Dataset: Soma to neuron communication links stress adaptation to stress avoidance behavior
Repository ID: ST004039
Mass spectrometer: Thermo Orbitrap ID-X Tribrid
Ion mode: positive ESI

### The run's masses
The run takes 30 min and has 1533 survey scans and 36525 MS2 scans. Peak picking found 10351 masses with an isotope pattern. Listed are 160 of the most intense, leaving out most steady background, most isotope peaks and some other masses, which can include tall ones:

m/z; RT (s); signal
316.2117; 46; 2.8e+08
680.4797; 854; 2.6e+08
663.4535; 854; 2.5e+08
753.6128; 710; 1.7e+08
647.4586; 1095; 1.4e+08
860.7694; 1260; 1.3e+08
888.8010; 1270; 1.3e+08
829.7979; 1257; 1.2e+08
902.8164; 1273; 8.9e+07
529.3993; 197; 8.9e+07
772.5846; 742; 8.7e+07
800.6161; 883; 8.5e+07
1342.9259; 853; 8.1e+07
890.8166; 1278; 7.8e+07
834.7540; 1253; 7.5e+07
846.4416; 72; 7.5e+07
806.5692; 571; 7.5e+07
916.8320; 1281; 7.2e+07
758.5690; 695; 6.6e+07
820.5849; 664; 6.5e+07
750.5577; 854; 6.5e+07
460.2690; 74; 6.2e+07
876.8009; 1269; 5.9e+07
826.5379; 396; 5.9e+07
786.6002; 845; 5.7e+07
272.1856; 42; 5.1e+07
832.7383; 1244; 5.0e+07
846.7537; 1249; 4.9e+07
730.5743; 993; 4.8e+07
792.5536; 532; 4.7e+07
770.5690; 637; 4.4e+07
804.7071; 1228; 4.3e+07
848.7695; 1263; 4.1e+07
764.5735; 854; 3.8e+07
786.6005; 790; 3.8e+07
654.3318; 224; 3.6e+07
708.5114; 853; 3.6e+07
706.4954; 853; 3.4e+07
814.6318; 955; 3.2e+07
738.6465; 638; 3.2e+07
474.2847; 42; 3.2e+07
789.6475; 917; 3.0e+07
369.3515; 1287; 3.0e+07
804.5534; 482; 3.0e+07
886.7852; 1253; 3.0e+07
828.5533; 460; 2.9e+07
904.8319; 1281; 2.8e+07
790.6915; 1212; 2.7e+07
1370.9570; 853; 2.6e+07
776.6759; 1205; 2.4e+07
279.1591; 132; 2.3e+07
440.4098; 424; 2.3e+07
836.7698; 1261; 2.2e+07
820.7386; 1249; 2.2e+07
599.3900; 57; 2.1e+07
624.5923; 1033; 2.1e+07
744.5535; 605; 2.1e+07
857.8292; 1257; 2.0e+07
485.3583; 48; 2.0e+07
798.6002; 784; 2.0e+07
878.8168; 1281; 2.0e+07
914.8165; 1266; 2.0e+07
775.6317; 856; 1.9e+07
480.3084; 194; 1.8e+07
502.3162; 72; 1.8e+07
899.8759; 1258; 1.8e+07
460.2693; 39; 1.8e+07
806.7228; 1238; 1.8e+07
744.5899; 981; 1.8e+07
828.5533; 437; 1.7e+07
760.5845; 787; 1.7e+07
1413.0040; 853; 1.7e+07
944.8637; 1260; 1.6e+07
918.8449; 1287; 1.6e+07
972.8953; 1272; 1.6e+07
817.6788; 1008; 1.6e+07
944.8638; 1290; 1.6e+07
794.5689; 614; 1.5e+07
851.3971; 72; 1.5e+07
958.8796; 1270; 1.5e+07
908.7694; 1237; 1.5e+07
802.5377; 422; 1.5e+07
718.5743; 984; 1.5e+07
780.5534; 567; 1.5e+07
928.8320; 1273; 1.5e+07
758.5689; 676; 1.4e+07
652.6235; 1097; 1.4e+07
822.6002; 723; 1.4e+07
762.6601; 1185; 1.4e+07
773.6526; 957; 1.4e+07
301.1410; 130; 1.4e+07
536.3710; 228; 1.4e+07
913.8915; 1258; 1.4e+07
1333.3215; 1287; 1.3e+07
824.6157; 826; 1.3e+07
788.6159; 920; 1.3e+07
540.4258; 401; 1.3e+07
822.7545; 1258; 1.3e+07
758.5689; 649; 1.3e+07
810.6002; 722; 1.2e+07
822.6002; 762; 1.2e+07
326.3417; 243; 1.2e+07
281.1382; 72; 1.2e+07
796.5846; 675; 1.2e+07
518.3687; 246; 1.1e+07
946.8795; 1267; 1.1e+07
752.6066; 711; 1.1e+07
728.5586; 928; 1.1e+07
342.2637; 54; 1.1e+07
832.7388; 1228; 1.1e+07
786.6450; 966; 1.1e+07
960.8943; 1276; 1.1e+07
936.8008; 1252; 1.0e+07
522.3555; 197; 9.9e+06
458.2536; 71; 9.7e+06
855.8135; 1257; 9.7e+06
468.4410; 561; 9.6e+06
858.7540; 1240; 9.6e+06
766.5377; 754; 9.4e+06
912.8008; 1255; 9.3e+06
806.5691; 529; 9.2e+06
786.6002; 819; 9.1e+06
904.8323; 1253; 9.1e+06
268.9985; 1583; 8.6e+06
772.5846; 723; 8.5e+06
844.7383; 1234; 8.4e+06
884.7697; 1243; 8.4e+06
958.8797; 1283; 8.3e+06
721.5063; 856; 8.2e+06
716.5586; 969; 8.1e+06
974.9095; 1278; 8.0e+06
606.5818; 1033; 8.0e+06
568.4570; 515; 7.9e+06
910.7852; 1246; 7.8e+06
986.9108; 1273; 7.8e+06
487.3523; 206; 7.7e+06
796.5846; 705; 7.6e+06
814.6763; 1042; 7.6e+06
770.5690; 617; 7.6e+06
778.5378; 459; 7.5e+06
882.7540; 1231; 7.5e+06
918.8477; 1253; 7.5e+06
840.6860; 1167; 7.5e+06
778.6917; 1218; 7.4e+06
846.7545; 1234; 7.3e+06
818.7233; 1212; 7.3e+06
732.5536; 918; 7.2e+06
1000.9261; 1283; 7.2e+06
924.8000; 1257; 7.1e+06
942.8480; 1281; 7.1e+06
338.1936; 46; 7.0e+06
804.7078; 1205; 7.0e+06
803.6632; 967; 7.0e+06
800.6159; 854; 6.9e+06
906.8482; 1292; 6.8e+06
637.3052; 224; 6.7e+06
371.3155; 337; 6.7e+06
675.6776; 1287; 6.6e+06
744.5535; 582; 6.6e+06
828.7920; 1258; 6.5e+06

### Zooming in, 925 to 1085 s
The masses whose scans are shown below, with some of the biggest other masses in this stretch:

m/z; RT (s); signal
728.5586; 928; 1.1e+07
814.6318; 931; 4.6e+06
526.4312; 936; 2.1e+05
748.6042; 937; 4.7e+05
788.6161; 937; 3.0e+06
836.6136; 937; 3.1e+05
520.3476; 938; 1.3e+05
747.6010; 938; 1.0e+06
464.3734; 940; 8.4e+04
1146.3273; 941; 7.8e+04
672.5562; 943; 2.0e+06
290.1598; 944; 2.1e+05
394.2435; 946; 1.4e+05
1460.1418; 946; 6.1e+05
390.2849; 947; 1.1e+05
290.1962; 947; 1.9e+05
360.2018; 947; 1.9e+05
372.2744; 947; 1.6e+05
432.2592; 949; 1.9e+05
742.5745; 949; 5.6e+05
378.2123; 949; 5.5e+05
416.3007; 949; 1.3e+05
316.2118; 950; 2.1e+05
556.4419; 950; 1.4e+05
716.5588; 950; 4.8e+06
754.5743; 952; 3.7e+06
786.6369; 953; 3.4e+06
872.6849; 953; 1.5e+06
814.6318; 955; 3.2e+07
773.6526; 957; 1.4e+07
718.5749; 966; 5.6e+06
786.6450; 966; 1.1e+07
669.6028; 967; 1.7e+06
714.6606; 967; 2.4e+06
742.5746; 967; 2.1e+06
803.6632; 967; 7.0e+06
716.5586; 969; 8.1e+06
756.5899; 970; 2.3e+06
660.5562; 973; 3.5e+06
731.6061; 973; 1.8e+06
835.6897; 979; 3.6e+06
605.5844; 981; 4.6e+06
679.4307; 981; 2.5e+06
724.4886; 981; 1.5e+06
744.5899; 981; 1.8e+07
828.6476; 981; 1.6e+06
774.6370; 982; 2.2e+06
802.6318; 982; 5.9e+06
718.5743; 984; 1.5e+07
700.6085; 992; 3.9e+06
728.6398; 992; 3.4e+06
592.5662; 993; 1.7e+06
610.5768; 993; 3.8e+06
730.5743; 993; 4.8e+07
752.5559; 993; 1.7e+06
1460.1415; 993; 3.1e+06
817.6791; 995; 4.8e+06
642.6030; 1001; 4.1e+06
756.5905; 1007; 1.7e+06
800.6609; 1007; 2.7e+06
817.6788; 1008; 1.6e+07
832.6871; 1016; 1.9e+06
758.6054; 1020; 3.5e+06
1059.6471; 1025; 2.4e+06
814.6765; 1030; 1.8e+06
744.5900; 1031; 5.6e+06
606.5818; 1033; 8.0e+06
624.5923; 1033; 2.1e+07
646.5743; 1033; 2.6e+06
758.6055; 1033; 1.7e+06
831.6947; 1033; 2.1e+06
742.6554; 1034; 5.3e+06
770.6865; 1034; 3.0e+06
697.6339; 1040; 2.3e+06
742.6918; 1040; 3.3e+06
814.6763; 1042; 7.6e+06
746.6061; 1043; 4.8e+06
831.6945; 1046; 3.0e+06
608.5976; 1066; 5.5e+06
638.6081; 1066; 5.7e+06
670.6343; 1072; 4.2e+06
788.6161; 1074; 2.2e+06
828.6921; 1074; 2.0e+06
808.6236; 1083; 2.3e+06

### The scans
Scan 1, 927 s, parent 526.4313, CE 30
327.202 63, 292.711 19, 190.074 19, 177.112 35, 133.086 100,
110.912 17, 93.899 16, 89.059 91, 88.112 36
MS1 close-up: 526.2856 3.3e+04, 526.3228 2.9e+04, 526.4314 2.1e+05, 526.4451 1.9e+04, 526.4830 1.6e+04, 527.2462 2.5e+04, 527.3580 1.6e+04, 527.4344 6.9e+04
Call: The ion is C27H60NO8+. Confidence 0.99. Likely class: Organooxygen compounds.

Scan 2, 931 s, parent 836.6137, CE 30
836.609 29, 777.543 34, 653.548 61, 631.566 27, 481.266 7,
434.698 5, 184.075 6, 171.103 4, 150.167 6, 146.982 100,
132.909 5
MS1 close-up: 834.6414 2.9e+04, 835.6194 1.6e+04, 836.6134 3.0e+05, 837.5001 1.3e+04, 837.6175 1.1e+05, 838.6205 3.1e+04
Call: Lipid PC 38:2 (C46H88NO8P, [M+Na]+); chains and positions are not fixed. Another ion of the same compound would help confirm this. Confidence 0.93.
Assigned peaks: 146.982 C2H5NaO4P+; 631.566 C41H75O4+; 836.609 precursor

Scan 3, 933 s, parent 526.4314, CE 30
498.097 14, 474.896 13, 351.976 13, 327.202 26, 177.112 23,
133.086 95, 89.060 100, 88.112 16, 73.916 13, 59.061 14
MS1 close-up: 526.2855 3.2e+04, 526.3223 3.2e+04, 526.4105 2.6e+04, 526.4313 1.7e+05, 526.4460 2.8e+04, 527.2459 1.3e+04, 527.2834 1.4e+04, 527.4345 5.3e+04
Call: Likely formula C27H56O8 ([M+NH4]+, ion C27H60NO8+). Confidence 0.95. Likely class: Organooxygen compounds.
Candidates for C27H56O8 [M+NH4]+, with the chance of each: CCCCCCCCCCCCCOCCOCCOCCOCCOCCOCCOCCO: 0.19; CCCCCCCCCCCC(C)OCCOCCOCCOCCOCCOCCOCCO (in silico): 0.10; none of these: 0.71

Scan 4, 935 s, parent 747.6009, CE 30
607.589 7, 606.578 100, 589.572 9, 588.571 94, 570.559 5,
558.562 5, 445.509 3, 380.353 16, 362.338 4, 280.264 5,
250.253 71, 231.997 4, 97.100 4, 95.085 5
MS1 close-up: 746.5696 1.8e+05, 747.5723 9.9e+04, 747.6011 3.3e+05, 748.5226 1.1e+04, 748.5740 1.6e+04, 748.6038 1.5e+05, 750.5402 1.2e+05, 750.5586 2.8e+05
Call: The ion is C41H84N2O7P+. Confidence 0.98.
Assigned peaks: 95.085 C7H11+; 250.253 C17H32N+; 280.264 C18H34NO+; 380.353 C24H46NO2+; 570.559 C39H72NO+; 588.571 C39H74NO2+

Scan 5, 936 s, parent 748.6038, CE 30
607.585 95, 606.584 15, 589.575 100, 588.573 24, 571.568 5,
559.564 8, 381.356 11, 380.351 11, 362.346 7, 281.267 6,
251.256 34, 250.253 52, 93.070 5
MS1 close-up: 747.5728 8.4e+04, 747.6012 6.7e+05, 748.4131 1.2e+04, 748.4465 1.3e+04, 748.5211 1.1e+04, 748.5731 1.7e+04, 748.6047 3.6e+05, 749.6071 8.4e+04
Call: The ion is C41H84N2O7P+. What was isolated is the M+1 isotope of that ion.

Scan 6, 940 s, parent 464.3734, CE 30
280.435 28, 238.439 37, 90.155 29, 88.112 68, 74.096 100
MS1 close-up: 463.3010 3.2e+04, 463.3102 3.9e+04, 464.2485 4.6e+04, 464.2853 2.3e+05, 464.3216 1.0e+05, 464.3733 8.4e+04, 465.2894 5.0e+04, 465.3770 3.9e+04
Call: Ion formula probably C28H50NO4+. Confidence 0.85. The spectrum may be mixed.
Assigned peaks: 74.096 C4H12N+; 88.112 C5H14N+

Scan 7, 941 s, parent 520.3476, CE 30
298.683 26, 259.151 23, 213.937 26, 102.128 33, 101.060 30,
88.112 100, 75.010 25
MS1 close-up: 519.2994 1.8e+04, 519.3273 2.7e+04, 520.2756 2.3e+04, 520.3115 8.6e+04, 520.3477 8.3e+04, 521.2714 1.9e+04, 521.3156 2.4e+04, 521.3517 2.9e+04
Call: Low-mass fragments fit 102.128 C6H16N+, 101.060 C5H9O2+, 88.112 C5H14N+. The spectrum may be mixed.

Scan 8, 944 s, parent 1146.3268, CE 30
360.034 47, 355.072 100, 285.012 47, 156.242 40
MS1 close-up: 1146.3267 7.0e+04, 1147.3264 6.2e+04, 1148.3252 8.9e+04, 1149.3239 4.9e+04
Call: Likely siloxane background ion. A better scan would help confirm this. Confidence 0.93.

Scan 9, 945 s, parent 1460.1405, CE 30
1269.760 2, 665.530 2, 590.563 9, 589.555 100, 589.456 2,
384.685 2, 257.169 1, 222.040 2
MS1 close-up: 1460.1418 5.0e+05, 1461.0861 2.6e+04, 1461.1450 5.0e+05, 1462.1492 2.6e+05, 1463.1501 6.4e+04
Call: Ion formula probably C82H161N2O14P2+. Another ion of the same compound would help confirm this. Much of the strong signal is not assigned to this ion.

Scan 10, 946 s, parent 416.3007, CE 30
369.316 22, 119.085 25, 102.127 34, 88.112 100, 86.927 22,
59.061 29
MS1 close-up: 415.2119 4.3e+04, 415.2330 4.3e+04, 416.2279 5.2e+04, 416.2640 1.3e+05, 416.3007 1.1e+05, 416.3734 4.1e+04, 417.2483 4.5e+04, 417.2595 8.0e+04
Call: Low-mass fragments fit 119.085 C9H11+, 102.127 C6H16N+, 88.112 C5H14N+, 59.061 C2H7N2+. The spectrum may be mixed.

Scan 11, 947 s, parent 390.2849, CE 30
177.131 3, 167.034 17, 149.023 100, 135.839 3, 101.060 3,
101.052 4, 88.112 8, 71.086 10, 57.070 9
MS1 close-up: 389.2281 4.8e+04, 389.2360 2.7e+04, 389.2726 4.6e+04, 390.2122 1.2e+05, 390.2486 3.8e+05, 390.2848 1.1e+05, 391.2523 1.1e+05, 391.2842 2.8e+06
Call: Ion formula probably C20H40NO6+. Another ion of the same compound would help confirm this. Confidence 0.80. The spectrum may be mixed.
Assigned peaks: 57.070 C4H9+; 71.086 C5H11+; 88.112 C5H14N+; 149.023 C8H5O3+; 167.034 C8H7O4+

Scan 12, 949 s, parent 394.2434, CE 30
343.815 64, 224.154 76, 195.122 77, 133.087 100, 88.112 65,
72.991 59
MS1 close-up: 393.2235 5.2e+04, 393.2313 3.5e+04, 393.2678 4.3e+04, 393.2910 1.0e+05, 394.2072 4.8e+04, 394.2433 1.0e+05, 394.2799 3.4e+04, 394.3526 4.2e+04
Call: Ion formula probably C18H36NO8+. Another ion of the same compound would help confirm this. Confidence 0.65. The spectrum may be mixed.
Assigned peaks: 88.112 C5H14N+; 133.087 C6H13O3+; 195.122 C8H19O5+

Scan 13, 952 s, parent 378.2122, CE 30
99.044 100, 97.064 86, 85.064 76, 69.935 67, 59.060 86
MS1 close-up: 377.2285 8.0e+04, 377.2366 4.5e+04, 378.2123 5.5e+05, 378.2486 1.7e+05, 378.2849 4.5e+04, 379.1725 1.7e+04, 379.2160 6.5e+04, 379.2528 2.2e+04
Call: Likely formula C17H28O8 ([M+NH4]+, ion C17H32NO8+). A better scan would help confirm this. Confidence 0.86.
Assigned peaks: 85.064 C5H9O+; 97.064 C6H9O+; 99.044 C5H7O2+
Candidates for C17H28O8 [M+NH4]+, with the chance of each: C(OCC(COCC1CO1)(COCC1CO1)COCC1CO1)C1CO1: 0.34; CCC(=O)OCC(COC(=O)CC)(COC(=O)CC)COC(=O)CC: 0.05; none of these: 0.61

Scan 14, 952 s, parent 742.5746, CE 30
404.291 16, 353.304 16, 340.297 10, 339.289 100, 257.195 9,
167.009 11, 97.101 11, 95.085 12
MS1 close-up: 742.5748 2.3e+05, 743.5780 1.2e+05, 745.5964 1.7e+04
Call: Likely formula C42H80NO7P ([M+H]+, ion C42H81NO7P+). Confidence 0.80.
Assigned peaks: 95.085 C7H11+; 97.101 C7H13+; 167.009 C4H8O5P+; 339.289 C21H39O3+; 353.304 C22H41O3+; 404.291 C21H43NO4P+

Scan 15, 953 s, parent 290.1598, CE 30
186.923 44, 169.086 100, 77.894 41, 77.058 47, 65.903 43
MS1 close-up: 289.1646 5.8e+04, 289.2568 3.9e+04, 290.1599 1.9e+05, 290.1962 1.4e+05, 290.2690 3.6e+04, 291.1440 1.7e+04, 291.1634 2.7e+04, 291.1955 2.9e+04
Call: Ion formula probably C13H24NO6+. A better scan would help confirm this. Much of the strong signal is not assigned to this ion.

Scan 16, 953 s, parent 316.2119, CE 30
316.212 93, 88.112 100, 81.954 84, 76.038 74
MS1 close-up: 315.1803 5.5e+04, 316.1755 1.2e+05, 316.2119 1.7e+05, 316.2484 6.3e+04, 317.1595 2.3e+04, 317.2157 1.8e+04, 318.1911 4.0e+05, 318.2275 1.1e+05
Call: Ion formula probably C16H30NO5+. A better scan would help confirm this. The spectrum may be mixed.

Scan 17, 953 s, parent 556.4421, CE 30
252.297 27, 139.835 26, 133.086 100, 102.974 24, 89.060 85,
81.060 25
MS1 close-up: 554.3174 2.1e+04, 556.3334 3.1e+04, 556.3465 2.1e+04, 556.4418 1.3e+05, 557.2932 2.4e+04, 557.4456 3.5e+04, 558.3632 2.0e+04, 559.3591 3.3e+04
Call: Likely formula C28H58O9 ([M+NH4]+, ion C28H62NO9+). Confidence 0.81.
Assigned peaks: 89.060 C4H9O2+; 133.086 C6H13O3+
Candidates for C28H58O9 [M+NH4]+, with the chance of each: Octaethylene glycol monododecyl ether, CCCCCCCCCCCCOCCOCCOCCOCCOCCOCCOCCOCCO: 0.46; CCCCCCOCCOCCOCCOCCOCCOCCOCCOCCOCCCCCC: 0.06; CCCCCCCOCCOCCOCCOCCOCCOCCOCCOCCOCCCCC: 0.05; none of these: 0.43

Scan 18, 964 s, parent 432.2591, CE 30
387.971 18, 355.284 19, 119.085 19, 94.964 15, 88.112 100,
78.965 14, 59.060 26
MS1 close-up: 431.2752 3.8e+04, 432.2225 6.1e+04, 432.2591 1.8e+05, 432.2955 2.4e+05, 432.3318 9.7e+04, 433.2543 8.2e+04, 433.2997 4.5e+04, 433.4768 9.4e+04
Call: Low-mass fragments fit 119.085 C9H11+, 88.112 C5H14N+, 59.060 C2H7N2+. The spectrum may be mixed.

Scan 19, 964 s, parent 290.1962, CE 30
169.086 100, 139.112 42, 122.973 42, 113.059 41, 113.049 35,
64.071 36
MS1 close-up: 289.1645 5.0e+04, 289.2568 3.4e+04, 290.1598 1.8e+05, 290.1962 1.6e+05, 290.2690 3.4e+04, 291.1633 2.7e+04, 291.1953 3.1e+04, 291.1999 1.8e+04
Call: Ion formula probably C14H28NO5+. A better scan would help confirm this. Much of the strong signal is not assigned to this ion. The spectrum may be mixed.

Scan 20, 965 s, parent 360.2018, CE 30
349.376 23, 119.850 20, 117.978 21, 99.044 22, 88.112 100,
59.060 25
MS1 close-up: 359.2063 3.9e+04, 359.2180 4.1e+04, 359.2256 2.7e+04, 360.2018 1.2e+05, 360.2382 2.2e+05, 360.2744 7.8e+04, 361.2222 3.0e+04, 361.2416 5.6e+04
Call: Ion formula probably C17H30NO7+. Another ion of the same compound would help confirm this. Confidence 0.90. The spectrum may be mixed.
Assigned peaks: 88.112 C5H14N+; 99.044 C5H7O2+

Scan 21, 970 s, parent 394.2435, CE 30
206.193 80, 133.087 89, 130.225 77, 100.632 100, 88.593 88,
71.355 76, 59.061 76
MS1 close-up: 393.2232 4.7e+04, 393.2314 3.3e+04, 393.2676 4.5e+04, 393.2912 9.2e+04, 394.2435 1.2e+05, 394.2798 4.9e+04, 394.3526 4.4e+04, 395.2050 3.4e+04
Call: Ion formula probably C18H36NO8+. Another ion of the same compound would help confirm this. Much of the strong signal is not assigned to this ion. The spectrum may be mixed.

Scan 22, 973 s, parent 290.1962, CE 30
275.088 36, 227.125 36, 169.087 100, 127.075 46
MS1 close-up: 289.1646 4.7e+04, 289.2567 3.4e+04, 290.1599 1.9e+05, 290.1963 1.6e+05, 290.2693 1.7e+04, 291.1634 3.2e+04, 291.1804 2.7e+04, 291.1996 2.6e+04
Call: Ion formula probably C14H28NO5+. A better scan would help confirm this. Much of the strong signal is not assigned to this ion. The spectrum may be mixed.

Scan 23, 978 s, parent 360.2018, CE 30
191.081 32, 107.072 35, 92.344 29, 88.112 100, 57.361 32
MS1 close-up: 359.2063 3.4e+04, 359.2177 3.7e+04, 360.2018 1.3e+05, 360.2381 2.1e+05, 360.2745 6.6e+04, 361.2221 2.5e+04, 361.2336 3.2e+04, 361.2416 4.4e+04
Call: Ion formula probably C17H30NO7+. Another ion of the same compound would help confirm this. Confidence 0.68. The spectrum may be mixed.
Assigned peaks: 88.112 C5H14N+; 107.072 C7H9N+•

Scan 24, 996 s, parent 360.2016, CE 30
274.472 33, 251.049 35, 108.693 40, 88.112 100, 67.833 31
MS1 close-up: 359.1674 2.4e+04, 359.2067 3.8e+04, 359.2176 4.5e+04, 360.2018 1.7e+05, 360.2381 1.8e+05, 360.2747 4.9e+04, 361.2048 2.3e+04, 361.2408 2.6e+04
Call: Ion formula probably C17H30NO7+. Another ion of the same compound would help confirm this. Much of the strong signal is not assigned to this ion. The spectrum may be mixed.

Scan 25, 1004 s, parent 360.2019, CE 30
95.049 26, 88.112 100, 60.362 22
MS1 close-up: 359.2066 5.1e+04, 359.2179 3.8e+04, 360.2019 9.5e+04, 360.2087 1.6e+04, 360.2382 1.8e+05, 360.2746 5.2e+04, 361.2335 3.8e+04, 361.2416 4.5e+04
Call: Ion formula probably C17H30NO7+. Another ion of the same compound would help confirm this. Confidence 0.76. The spectrum may be mixed.
Assigned peaks: 88.112 C5H14N+; 95.049 C6H7O+

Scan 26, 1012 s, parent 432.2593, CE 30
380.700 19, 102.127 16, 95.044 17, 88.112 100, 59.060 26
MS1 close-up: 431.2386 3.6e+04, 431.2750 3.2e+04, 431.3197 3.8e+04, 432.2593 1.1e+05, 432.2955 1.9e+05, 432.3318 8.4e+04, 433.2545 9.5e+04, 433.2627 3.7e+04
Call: Low-mass fragments fit 102.127 C6H16N+, 88.112 C5H14N+, 59.060 C2H7N2+. The spectrum may be mixed.

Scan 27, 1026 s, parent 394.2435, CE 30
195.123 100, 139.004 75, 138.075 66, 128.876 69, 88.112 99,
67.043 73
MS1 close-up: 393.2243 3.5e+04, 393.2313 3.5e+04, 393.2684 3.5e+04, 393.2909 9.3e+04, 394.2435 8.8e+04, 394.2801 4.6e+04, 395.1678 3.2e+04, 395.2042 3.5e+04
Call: Ion formula probably C18H36NO8+. Another ion of the same compound would help confirm this. Confidence 0.76. The spectrum may be mixed.
Assigned peaks: 88.112 C5H14N+; 138.075 C4H12NO4+; 195.123 C8H19O5+

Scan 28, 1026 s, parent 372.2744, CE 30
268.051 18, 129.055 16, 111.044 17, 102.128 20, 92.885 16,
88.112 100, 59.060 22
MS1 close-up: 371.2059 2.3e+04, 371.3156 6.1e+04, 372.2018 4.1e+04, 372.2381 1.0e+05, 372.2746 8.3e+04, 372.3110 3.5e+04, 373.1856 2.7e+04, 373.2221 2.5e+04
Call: Ion formula probably C20H38NO5+. A better scan would help confirm this. Confidence 0.83. The spectrum may be mixed.
Assigned peaks: 88.112 C5H14N+; 102.128 C6H16N+; 111.044 C6H7O2+

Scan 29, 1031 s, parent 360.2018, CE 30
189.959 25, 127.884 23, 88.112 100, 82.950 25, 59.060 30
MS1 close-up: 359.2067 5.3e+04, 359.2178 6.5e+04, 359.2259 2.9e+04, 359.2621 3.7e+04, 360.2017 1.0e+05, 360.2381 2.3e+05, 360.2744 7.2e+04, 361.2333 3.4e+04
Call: Ion formula probably C17H30NO7+. Another ion of the same compound would help confirm this. Much of the strong signal is not assigned to this ion. The spectrum may be mixed.

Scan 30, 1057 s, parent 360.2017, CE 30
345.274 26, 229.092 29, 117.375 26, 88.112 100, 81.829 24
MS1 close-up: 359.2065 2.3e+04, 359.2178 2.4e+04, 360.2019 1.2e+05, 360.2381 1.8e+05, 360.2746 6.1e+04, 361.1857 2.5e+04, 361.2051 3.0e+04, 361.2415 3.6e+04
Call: Ion formula probably C17H30NO7+. Another ion of the same compound would help confirm this. Much of the strong signal is not assigned to this ion. The spectrum may be mixed.

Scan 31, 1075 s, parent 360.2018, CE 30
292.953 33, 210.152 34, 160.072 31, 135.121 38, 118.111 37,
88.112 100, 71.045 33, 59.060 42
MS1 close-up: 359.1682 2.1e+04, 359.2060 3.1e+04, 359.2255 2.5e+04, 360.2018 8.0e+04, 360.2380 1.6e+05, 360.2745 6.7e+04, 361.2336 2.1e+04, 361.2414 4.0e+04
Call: Ion formula probably C17H30NO7+. Another ion of the same compound would help confirm this. Much of the strong signal is not assigned to this ion. The spectrum may be mixed.

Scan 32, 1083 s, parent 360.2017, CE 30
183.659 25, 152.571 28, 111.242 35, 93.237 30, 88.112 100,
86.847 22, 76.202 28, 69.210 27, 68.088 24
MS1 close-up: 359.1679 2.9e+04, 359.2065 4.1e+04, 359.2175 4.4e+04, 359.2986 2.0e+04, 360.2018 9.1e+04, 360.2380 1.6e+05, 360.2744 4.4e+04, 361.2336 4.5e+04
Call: The ion is C17H30NO7+. Another ion of the same compound would help confirm this. Much of the strong signal is not assigned to this ion. The spectrum may be mixed.

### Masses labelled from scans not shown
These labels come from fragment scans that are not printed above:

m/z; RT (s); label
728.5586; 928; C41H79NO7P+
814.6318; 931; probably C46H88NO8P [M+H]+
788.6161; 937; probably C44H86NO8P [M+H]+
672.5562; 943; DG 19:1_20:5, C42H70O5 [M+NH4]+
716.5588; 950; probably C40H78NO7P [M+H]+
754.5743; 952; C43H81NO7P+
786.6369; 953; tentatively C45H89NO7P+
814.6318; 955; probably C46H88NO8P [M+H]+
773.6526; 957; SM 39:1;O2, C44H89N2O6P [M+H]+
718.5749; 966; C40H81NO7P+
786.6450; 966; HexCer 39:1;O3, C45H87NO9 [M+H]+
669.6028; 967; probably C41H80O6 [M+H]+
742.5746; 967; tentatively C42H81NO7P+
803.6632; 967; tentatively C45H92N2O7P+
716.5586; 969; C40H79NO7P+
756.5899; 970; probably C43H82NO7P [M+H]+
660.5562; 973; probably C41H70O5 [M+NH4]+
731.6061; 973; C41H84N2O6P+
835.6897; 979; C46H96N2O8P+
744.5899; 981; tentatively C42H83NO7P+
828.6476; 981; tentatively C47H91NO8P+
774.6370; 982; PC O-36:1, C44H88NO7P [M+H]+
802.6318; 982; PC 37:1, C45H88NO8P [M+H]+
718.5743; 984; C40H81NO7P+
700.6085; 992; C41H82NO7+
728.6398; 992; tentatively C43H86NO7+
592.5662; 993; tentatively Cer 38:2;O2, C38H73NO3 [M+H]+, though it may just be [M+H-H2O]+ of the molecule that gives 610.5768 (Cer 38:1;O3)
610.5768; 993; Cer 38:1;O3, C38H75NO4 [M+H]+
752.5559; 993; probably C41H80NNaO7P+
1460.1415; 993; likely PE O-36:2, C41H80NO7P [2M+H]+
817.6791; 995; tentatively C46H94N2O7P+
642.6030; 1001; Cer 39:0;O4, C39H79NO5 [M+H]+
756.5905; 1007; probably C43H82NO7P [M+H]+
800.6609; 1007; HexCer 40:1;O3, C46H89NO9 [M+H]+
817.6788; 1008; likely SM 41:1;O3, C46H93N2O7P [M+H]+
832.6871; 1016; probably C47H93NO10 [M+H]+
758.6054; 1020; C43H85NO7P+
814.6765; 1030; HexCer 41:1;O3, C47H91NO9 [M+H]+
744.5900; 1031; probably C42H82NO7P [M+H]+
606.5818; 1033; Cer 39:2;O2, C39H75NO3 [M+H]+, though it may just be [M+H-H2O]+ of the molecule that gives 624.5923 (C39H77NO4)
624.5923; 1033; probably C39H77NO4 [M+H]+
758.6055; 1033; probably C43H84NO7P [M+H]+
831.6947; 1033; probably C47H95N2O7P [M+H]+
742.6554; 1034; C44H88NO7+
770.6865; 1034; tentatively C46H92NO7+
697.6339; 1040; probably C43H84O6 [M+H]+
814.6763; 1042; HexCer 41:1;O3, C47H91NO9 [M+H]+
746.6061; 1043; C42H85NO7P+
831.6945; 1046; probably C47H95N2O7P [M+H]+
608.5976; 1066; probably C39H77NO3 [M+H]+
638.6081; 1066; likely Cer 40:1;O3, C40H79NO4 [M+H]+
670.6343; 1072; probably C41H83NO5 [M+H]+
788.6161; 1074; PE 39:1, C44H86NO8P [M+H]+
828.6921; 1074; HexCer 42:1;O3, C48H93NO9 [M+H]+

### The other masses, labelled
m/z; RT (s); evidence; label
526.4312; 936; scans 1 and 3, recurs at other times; probably C27H56O8 [M+NH4]+ (perhaps background, or a peak's tail)
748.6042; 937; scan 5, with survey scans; probably an isotope peak of 747.6010
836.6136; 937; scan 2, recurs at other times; likely PC 38:2, C46H88NO8P [M+Na]+ (perhaps background, or a peak's tail)
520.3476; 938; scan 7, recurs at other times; no label (perhaps background, or a peak's tail)
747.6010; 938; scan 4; C41H84N2O7P+
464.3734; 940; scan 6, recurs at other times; tentatively C28H50NO4+ (the spectrum may be mixed) (perhaps background, or a peak's tail)
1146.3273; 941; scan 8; probably a siloxane background ion
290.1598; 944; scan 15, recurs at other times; tentatively C13H24NO6+ (the spectrum may be mixed) (perhaps background, or a peak's tail)
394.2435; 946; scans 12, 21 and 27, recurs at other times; tentatively C18H36NO8+ (the spectrum may be mixed) (perhaps background, or a peak's tail)
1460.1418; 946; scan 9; tentatively C82H161N2O14P2+ (the spectrum may be mixed)
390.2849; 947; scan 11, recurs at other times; tentatively C20H40NO6+ (the spectrum may be mixed) (perhaps background, or a peak's tail)
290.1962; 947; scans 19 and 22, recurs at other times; tentatively C14H28NO5+ (the spectrum may be mixed) (perhaps background, or a peak's tail)
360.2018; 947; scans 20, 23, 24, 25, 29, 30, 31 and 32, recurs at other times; tentatively C17H30NO7+ (the spectrum may be mixed) (perhaps background, or a peak's tail)
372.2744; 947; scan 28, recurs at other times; tentatively C20H38NO5+ (the spectrum may be mixed) (perhaps background, or a peak's tail)
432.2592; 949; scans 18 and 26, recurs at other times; no label (perhaps background, or a peak's tail)
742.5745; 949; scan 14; probably C42H80NO7P [M+H]+
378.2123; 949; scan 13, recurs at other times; probably C17H28O8 [M+NH4]+ (perhaps background, or a peak's tail)
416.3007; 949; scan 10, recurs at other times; no label (perhaps background, or a peak's tail)
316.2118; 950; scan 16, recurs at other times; tentatively C16H30NO5+ (the spectrum may be mixed) (perhaps background, or a peak's tail)
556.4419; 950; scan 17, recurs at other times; probably C28H58O9 [M+NH4]+ (perhaps background, or a peak's tail)
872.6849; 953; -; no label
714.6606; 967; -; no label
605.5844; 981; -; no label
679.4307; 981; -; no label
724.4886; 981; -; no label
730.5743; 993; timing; probably [M+H]+ of the molecule that gives 1460.1415 (likely PE O-36:2)
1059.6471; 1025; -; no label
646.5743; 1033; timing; probably [M+Na]+ of the molecule that gives 624.5923 (C39H77NO4)
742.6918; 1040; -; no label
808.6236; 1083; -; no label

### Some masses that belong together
- At 993 s, 2 masses probably come from one molecule, likely PE O-36:2 (C41H80NO7P): 1460.1415 [2M+H]+ and 730.5743 [M+H]+.
- At 1033 s, 2 masses probably come from one molecule, C39H77NO4: 624.5923 [M+H]+ and 646.5743 [M+Na]+.